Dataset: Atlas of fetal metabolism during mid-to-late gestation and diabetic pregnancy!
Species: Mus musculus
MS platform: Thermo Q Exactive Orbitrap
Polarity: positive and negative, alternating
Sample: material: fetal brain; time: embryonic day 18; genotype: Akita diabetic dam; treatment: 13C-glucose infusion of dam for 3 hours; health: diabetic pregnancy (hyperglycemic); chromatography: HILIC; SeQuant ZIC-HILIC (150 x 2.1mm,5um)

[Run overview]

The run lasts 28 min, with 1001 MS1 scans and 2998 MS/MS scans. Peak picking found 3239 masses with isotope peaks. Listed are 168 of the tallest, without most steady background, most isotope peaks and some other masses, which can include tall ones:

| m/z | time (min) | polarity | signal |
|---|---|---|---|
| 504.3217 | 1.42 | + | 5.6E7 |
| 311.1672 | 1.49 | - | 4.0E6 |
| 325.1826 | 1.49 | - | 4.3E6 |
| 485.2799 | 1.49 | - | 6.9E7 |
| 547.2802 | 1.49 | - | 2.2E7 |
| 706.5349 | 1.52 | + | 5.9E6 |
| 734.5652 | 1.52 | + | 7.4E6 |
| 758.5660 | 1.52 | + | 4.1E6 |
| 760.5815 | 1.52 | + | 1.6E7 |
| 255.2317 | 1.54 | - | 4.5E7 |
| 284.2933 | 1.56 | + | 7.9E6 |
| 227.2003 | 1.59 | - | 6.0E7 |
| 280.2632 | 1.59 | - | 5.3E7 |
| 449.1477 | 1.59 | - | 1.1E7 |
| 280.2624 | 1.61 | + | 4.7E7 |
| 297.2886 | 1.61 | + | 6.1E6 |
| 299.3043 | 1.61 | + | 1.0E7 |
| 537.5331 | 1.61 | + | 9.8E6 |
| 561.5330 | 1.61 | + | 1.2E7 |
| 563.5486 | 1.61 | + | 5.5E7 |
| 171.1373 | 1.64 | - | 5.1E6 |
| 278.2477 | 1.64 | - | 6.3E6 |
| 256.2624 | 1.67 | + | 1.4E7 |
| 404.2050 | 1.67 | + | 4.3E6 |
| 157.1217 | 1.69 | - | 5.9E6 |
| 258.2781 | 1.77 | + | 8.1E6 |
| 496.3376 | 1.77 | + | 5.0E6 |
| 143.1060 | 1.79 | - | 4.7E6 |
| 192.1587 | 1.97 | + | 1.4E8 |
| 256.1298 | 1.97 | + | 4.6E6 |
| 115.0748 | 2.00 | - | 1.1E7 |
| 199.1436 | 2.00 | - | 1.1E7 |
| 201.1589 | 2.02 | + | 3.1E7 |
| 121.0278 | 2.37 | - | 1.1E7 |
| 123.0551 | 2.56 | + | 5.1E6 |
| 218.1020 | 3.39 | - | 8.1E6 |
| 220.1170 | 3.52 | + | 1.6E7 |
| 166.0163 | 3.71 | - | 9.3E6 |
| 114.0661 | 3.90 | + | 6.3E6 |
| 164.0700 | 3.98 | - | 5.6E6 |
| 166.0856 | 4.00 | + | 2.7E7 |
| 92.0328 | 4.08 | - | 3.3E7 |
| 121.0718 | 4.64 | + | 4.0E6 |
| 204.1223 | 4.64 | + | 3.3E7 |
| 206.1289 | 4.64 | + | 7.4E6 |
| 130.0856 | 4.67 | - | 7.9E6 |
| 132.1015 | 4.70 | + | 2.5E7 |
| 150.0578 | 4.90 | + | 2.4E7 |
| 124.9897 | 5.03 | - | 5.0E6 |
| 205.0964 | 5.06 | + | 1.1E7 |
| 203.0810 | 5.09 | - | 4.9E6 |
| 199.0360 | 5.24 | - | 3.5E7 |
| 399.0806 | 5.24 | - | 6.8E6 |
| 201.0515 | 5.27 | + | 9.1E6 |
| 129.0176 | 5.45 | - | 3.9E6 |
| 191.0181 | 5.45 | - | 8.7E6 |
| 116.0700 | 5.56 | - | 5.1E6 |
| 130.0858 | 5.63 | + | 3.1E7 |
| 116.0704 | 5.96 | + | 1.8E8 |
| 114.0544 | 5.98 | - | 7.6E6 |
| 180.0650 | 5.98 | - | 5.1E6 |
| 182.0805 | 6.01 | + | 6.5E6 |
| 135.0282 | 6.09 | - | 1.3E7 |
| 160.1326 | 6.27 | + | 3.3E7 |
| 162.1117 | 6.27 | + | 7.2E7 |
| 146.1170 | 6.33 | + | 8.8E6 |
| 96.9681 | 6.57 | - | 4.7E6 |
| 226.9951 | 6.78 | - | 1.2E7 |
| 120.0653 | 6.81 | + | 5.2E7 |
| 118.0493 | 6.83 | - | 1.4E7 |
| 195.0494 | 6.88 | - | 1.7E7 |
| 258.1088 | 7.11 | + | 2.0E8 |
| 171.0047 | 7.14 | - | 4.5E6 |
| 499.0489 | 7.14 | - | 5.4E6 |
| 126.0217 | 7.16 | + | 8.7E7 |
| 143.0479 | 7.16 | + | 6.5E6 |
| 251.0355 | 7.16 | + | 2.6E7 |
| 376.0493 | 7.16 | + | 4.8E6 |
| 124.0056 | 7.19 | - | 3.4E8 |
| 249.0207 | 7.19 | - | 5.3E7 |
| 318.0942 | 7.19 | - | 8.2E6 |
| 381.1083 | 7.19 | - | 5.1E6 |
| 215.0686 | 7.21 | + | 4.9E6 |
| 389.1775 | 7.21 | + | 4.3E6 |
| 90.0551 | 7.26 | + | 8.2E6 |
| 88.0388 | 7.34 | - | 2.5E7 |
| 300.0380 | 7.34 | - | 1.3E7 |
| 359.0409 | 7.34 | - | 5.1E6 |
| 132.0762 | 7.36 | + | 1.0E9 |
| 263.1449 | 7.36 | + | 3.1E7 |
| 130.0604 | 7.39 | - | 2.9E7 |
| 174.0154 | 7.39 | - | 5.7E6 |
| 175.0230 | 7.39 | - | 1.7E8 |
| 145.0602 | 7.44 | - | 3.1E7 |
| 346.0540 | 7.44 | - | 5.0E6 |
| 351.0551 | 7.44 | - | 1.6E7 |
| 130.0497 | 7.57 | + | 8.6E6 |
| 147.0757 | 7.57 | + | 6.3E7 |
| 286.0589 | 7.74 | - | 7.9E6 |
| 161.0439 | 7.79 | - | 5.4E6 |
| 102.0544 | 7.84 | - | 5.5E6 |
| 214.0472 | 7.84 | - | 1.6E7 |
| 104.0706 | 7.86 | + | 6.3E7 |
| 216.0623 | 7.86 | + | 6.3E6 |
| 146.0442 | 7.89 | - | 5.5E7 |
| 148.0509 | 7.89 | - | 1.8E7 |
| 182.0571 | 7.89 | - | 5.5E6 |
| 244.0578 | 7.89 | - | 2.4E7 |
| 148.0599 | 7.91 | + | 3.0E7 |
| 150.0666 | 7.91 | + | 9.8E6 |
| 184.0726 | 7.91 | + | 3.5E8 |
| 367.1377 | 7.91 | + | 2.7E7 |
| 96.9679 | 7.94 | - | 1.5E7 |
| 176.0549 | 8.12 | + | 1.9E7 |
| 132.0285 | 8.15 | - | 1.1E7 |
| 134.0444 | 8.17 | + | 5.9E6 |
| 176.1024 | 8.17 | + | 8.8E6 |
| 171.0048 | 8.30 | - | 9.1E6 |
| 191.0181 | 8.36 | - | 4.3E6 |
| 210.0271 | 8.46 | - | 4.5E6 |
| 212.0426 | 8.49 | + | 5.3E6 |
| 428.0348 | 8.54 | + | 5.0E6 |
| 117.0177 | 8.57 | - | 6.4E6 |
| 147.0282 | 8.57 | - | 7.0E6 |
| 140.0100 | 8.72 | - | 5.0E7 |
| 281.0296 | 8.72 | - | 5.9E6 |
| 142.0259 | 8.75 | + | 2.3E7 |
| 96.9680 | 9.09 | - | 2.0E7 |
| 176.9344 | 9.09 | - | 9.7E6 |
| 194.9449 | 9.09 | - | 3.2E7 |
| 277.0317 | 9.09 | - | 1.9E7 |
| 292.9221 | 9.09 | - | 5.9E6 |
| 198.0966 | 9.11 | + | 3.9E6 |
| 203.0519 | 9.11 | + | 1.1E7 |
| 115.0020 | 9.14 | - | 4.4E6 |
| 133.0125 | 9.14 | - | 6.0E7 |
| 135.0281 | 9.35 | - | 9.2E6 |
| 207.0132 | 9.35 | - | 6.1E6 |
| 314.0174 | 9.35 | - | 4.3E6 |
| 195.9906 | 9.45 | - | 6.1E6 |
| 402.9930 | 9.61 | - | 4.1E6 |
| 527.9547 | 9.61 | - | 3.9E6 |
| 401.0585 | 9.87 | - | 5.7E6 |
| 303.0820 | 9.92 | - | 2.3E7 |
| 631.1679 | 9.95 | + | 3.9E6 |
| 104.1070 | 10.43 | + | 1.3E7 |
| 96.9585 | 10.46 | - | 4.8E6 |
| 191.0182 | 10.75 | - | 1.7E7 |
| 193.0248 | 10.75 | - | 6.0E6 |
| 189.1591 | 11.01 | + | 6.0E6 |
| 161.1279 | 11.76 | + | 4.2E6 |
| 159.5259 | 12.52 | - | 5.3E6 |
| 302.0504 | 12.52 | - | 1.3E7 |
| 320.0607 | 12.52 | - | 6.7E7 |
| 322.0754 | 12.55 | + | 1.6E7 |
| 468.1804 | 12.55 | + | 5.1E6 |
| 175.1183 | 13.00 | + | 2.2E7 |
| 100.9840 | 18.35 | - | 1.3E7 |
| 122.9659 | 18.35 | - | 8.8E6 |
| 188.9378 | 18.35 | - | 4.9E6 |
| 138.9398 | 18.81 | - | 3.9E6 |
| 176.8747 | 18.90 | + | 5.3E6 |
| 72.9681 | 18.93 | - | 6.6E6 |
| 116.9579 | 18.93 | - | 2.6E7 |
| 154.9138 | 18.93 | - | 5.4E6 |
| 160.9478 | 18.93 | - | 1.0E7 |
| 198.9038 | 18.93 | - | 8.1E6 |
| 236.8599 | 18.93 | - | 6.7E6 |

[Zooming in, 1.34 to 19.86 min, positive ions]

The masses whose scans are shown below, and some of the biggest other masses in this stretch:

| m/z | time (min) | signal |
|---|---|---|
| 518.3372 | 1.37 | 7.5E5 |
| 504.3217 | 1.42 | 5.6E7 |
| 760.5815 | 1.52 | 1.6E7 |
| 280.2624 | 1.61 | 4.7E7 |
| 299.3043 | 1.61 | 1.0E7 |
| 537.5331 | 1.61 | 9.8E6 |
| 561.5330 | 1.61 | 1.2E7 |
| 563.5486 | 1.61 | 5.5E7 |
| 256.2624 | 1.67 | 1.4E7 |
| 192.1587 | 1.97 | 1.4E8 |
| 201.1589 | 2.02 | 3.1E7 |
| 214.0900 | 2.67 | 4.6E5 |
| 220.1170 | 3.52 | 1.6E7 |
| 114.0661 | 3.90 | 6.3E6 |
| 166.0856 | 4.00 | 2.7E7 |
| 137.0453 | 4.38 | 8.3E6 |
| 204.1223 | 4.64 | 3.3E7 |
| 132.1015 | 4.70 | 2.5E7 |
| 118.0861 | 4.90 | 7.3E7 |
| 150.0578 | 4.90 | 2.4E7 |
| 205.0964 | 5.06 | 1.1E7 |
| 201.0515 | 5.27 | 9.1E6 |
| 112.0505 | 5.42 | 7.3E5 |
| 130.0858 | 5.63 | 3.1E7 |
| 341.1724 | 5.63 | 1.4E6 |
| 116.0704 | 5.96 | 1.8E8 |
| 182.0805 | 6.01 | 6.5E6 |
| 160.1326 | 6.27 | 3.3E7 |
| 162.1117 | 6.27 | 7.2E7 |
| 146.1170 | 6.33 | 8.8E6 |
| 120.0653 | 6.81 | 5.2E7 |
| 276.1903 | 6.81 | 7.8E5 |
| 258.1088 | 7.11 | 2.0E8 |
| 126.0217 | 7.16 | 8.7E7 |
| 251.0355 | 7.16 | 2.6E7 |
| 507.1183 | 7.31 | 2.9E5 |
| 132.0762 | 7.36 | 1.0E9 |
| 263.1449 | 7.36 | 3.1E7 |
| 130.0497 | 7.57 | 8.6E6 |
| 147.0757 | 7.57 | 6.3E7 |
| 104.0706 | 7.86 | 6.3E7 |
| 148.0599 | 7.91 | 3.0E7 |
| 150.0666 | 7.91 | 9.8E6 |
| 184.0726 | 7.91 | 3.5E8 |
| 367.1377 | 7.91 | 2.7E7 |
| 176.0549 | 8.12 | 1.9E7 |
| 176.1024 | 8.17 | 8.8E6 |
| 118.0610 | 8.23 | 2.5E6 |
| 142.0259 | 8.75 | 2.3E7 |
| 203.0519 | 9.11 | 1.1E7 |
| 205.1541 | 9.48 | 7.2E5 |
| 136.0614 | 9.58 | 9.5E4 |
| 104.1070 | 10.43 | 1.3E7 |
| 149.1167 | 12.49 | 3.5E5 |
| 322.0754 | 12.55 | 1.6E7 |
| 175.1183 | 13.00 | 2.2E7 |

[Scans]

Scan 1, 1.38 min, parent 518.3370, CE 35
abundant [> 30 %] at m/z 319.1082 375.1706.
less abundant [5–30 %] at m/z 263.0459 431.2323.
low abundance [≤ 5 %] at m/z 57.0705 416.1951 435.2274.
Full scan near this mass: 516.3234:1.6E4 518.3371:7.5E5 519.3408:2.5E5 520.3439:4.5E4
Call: Ranked ion formulas (unconfirmed): C30H49NO4P+, score 0.78. The first would be C30H48NO4P as [M+H]+. Under C30H49NO4P+: assigned ions: 431.2323 C25H36O4P+, 375.1706 C21H28O4P+, 319.1082 C17H20O4P+, 263.0459 C13H12O4P+, 57.0705 C4H9+.

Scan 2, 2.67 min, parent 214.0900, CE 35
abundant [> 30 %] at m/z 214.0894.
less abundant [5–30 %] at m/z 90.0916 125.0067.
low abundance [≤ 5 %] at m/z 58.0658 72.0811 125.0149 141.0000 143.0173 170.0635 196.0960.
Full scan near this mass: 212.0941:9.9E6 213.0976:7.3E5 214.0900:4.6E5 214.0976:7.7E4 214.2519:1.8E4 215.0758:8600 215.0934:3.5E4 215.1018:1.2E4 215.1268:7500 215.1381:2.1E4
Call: Small ions: 90.0916 C4H12NO+, 72.0811 C4H10N+, 58.0658 C3H8N+.

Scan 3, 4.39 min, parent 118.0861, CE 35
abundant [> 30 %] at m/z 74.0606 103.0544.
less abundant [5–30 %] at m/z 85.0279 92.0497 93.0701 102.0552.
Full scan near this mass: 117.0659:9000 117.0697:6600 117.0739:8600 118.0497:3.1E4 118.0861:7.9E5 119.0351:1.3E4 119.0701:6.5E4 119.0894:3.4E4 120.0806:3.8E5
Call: The ion is C5H12NO2+. Some main peaks are unassigned, so the spectrum may be mixed.

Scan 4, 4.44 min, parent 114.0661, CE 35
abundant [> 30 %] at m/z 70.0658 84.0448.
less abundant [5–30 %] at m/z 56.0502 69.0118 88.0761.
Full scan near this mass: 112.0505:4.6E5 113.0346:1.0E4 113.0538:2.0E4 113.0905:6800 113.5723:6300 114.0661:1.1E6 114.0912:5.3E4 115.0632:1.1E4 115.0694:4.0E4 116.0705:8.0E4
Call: Ion formula probably C4H8N3O+. This scan alone may not settle the call.

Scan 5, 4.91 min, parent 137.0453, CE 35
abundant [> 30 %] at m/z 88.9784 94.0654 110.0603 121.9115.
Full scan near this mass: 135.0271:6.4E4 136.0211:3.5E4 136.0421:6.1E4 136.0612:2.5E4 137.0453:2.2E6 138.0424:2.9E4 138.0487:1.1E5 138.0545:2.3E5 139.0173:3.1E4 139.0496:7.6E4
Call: Ion formula probably C5H5N4O+. Some main peaks are unassigned, so the spectrum may be mixed.

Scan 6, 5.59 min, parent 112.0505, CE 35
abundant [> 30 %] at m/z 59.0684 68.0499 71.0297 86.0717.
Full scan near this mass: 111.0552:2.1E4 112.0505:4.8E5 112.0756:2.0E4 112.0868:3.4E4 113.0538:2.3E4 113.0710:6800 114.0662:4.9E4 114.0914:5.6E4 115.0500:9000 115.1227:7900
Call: The ion is C4H6N3O+. This scan alone may not settle the call. Some main peaks are unassigned, so the spectrum may be mixed.

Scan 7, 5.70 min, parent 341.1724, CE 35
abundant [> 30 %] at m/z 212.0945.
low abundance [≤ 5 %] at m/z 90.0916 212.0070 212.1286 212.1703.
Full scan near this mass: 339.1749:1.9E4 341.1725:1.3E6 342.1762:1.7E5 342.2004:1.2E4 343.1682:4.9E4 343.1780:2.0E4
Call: Best formula C13H28N2O6S as [M+H]+; not identified further.
Annotated peaks: 212.0945 C7H18NO4S+

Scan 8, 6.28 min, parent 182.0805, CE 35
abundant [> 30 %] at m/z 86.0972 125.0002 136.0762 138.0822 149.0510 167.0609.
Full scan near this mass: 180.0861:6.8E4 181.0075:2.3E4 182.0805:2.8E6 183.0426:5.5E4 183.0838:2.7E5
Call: The ion is C9H12NO3+. Some main peaks are unassigned, so the spectrum may be mixed.

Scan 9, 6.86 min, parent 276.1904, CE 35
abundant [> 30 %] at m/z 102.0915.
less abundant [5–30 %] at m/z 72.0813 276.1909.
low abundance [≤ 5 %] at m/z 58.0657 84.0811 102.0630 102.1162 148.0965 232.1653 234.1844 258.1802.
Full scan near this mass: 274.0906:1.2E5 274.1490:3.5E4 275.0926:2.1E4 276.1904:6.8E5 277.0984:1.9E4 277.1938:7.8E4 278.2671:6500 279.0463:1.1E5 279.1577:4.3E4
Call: Likely formula C12H25N3O4 ([M+H]+, ion C12H26N3O4+). Estimated probability 0.72. Class: Carboxylic acids and derivatives.
Annotated peaks: 276.1909 C12H26N3O4+ precursor; 102.0915 C5H12NO+; 72.0813 C4H10N+

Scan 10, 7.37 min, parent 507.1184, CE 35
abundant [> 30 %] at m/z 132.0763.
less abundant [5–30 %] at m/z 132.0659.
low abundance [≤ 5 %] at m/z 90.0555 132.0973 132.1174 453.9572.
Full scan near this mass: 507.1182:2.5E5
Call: Formula C19H19FN8O6S ([M+H]+), rings plus double bonds: 14. No structure assigned.
Annotated peaks: 132.0763 C4H10N3O2+; 132.0659 C5H10NO3+

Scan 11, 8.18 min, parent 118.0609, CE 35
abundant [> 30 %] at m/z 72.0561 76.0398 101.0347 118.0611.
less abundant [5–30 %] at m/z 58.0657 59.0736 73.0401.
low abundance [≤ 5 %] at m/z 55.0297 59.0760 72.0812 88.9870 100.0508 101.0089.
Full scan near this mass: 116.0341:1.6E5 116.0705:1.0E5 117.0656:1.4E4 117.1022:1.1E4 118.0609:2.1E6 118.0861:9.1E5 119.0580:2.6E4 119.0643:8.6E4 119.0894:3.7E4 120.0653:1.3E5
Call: Likely formula C3H7N3O2 ([M+H]+, ion C3H8N3O2+). Estimated probability 1.00. Class: Carboxylic acids and derivatives.
Annotated peaks: 118.0611 C3H8N3O2+ precursor; 101.0347 C3H5N2O2+ loss of NH3; 76.0398 C2H6NO2+ loss of CH2N2; 73.0401 C2H5N2O+ loss of CH3NO

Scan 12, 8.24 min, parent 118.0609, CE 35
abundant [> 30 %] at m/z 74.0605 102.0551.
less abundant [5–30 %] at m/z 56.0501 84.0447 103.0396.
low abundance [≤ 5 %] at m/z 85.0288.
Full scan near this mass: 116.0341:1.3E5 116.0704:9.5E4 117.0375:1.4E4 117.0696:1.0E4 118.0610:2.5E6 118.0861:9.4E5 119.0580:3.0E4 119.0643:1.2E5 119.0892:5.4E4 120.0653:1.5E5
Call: Likely formula C3H7N3O2 ([M+H]+, ion C3H8N3O2+).

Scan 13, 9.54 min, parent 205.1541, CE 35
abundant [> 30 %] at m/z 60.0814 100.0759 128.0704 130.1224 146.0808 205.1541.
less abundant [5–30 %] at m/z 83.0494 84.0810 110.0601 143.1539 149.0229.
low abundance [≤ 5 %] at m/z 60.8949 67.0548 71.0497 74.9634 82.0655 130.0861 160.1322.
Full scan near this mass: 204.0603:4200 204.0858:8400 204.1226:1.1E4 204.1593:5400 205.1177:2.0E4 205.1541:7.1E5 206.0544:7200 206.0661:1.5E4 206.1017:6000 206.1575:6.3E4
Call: The ion is C9H21N2O3+. Estimated probability 0.99. Class: Carboxylic acids and derivatives.
Annotated peaks: 205.1541 C9H21N2O3+ precursor; 146.0808 C6H12NO3+ loss of C3H9N; 143.1539 C8H19N2+ loss of CH2O3; 130.1224 C7H16NO+ loss of C2H5NO2; 130.0861 C6H12NO2+ loss of C3H9NO; 128.0704 C6H10NO2+; 110.0601 C6H8NO+; 100.0759 C5H10NO+; 84.0810 C5H10N+; 83.0494 C5H7O+; 82.0655 C5H8N+; 60.0814 C3H10N+
Chance of each structure for C9H20N2O3 [M+H]+: 3-Hydroxy-N6,N6,N6-trimethyl-lysine, C[N+](C)(C)CCCC(O)C(N)C(=O)[O-] 0.38; none of these 0.62

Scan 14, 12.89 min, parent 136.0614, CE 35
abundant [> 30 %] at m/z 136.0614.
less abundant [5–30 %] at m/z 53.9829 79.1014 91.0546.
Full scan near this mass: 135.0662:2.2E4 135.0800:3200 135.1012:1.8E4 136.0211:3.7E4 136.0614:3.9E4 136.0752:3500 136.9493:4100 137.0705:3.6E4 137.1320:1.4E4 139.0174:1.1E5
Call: Ion formula probably C5H6N5+. The spectrum may be mixed.

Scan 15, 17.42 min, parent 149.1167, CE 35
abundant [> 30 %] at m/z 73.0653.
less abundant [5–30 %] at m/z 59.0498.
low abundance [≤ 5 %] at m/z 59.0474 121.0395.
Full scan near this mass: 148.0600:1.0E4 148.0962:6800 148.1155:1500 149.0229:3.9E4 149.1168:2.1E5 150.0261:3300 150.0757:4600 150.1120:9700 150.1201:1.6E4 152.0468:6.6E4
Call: Likely formula C7H16O3 ([M+H]+, ion C7H17O3+). Estimated probability 0.96. Class: Organooxygen compounds.
Annotated peaks: 73.0653 C4H9O+ loss of C3H8O2; 59.0498 C3H7O+ loss of C4H10O2
Chance of each structure for C7H16O3 [M+H]+: 1-(1-methoxypropan-2-yloxy)propan-2-ol, COCC(C)OCC(C)O 0.21; 2-(2-methoxypropoxy)propan-1-ol, COC(C)COC(C)CO 0.03; none of these 0.76

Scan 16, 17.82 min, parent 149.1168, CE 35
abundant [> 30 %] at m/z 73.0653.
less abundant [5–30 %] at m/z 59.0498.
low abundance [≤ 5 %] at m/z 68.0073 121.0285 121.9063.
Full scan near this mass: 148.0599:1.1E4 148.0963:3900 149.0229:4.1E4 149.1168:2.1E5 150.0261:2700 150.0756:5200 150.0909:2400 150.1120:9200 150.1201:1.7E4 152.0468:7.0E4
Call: Likely formula C7H16O3 ([M+H]+, ion C7H17O3+). Estimated probability 0.98. Class: Organooxygen compounds.
Annotated peaks: 73.0653 C4H9O+ loss of C3H8O2; 59.0498 C3H7O+ loss of C4H10O2
Chance of each structure for C7H16O3 [M+H]+: 1-(1-methoxypropan-2-yloxy)propan-2-ol, COCC(C)OCC(C)O 0.21; 2-(2-methoxypropoxy)propan-1-ol, COC(C)COC(C)CO 0.03; none of these 0.76

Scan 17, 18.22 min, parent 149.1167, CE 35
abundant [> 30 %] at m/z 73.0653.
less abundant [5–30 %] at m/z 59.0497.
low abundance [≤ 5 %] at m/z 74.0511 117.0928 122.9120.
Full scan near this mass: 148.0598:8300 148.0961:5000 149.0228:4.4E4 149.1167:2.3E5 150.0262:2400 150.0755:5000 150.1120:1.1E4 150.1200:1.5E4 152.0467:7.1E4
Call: Likely formula C7H16O3 ([M+H]+, ion C7H17O3+). Estimated probability 0.90. Class: Organooxygen compounds.
Annotated peaks: 73.0653 C4H9O+ loss of C3H8O2; 59.0497 C3H7O+ loss of C4H10O2
Chance of each structure for C7H16O3 [M+H]+: 3-(3-methoxypropoxy)propan-1-ol, COCCCOCCCO 0.13; 1-methoxy-3-(2-methoxyethoxy)propane, COCCCOCCOC (in silico) 0.09; 1-(1-methoxypropan-2-yloxy)propan-2-ol, COCC(C)OCC(C)O 0.05; none of these 0.73

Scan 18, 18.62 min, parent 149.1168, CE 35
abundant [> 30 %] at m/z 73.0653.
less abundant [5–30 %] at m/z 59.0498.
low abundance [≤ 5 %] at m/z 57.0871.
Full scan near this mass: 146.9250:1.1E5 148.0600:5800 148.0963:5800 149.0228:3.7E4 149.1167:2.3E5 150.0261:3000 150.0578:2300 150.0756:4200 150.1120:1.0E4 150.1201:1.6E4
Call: The ion is C7H17O3+. Estimated probability 0.98. Class: Organooxygen compounds.
Annotated peaks: 73.0653 C4H9O+ loss of C3H8O2; 59.0498 C3H7O+ loss of C4H10O2

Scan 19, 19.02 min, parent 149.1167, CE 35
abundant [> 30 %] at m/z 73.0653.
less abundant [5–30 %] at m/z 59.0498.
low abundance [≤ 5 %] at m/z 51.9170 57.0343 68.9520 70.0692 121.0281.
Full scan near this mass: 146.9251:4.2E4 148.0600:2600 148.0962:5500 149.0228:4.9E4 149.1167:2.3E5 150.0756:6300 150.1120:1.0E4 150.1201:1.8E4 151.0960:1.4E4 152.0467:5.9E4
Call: Likely formula C7H16O3 ([M+H]+, ion C7H17O3+). Estimated probability 0.98. Class: Organooxygen compounds.
Annotated peaks: 73.0653 C4H9O+ loss of C3H8O2; 59.0498 C3H7O+ loss of C4H10O2
Chance of each structure for C7H16O3 [M+H]+: 1-(1-methoxypropan-2-yloxy)propan-2-ol, COCC(C)OCC(C)O 0.21; 2-(2-methoxypropoxy)propan-1-ol, COC(C)COC(C)CO 0.03; none of these 0.76

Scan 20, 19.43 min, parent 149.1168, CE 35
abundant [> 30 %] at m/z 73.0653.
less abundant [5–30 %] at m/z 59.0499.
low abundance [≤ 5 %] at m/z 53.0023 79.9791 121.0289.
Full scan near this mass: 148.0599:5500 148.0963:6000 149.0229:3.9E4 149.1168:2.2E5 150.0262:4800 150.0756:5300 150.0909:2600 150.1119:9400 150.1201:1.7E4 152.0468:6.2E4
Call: Likely formula C7H16O3 ([M+H]+, ion C7H17O3+). Estimated probability 0.98. Class: Organooxygen compounds.
Annotated peaks: 73.0653 C4H9O+ loss of C3H8O2; 59.0499 C3H7O+ loss of C4H10O2
Chance of each structure for C7H16O3 [M+H]+: 1-(1-methoxypropan-2-yloxy)propan-2-ol, COCC(C)OCC(C)O 0.21; 2-(2-methoxypropoxy)propan-1-ol, COC(C)COC(C)CO 0.03; none of these 0.76

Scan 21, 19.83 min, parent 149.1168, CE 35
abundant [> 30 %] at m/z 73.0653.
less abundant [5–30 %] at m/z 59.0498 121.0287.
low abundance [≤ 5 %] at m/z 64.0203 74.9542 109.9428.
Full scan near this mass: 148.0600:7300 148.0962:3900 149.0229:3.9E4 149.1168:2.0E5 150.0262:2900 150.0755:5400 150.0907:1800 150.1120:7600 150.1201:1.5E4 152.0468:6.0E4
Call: Likely formula C7H16O3 ([M+H]+, ion C7H17O3+). Estimated probability 0.98. Class: Organooxygen compounds.
Annotated peaks: 73.0653 C4H9O+ loss of C3H8O2; 59.0498 C3H7O+ loss of C4H10O2
Chance of each structure for C7H16O3 [M+H]+: 1-(1-methoxypropan-2-yloxy)propan-2-ol, COCC(C)OCC(C)O 0.21; 2-(2-methoxypropoxy)propan-1-ol, COC(C)COC(C)CO 0.03; none of these 0.76

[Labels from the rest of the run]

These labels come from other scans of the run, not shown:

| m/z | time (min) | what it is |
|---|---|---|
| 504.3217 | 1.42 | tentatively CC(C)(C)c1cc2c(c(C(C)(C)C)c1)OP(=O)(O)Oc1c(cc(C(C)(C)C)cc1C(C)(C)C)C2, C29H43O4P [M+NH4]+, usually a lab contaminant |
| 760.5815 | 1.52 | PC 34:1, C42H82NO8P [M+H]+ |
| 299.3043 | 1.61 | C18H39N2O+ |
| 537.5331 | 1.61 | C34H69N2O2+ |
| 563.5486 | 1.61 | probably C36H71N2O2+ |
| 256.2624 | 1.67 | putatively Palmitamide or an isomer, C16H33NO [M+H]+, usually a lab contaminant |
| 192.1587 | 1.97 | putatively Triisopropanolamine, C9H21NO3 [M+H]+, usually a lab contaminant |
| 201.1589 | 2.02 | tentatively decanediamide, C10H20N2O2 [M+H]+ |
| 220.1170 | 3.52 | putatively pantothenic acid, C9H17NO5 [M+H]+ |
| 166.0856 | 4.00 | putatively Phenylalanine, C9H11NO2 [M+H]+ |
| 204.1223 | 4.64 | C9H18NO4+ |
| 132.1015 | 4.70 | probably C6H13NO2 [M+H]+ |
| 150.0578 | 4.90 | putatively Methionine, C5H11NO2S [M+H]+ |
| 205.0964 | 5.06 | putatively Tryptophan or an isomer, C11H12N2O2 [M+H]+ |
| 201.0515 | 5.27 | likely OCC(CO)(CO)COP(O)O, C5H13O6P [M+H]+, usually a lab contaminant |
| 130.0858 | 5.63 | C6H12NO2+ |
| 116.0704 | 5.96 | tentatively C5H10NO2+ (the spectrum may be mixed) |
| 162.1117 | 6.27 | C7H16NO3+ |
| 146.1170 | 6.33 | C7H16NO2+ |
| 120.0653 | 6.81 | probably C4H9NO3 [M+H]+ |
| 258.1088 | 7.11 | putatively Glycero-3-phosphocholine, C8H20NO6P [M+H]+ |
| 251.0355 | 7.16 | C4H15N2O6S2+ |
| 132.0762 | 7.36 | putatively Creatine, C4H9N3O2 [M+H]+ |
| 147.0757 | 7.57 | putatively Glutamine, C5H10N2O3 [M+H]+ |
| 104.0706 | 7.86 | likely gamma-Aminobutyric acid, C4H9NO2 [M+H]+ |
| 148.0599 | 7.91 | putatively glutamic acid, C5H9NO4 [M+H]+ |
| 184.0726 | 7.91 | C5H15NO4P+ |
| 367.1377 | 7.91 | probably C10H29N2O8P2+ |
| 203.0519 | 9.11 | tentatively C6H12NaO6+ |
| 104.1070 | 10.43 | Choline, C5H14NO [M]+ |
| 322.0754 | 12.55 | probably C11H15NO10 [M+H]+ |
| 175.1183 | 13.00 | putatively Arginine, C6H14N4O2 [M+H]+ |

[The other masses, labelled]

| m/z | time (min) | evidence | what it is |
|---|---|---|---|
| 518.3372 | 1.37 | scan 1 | unknown |
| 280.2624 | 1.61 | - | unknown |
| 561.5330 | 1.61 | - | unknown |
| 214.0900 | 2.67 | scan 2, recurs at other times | unknown (perhaps background, or a peak's tail) |
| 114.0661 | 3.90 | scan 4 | tentatively C4H8N3O+ |
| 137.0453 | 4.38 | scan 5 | tentatively C5H5N4O+ (the spectrum may be mixed) |
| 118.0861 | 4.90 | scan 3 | probably C5H12NO2+ (the spectrum may be mixed) |
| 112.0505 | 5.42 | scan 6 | probably C4H6N3O+ (the spectrum may be mixed) |
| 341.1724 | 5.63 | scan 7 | probably C13H28N2O6S [M+H]+ |
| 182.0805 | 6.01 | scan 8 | probably C9H12NO3+ (the spectrum may be mixed) |
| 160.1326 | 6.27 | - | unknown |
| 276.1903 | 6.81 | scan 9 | probably C12H25N3O4 [M+H]+ |
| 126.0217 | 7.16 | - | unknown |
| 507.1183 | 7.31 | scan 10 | probably C19H19FN8O6S [M+H]+ |
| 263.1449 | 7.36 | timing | probably [2M+H]+ of the molecule that gives 132.0762 (putatively Creatine) |
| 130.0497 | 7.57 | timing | probably [M+H-NH3]+ of the molecule that gives 147.0757 (putatively Glutamine) |
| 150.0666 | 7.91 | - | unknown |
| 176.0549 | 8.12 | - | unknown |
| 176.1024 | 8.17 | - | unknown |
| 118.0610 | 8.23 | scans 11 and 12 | probably C3H7N3O2 [M+H]+ |
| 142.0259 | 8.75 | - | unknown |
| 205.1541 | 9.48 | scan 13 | C9H21N2O3+ |
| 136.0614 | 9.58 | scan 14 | tentatively C5H6N5+ (the spectrum may be mixed) |
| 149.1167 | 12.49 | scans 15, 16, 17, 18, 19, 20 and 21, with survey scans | probably an isotope peak of 147.1122, and not the ion that its scan alone suggests |

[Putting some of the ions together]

- At 7.36 min, 2 masses probably come from one molecule, putatively Creatine (C4H9N3O2): 132.0762 [M+H]+ and 263.1449 [2M+H]+.
- At 7.57 min, 2 masses probably come from one molecule, putatively Glutamine (C5H10N2O3): 147.0757 [M+H]+ and 130.0497 [M+H-NH3]+.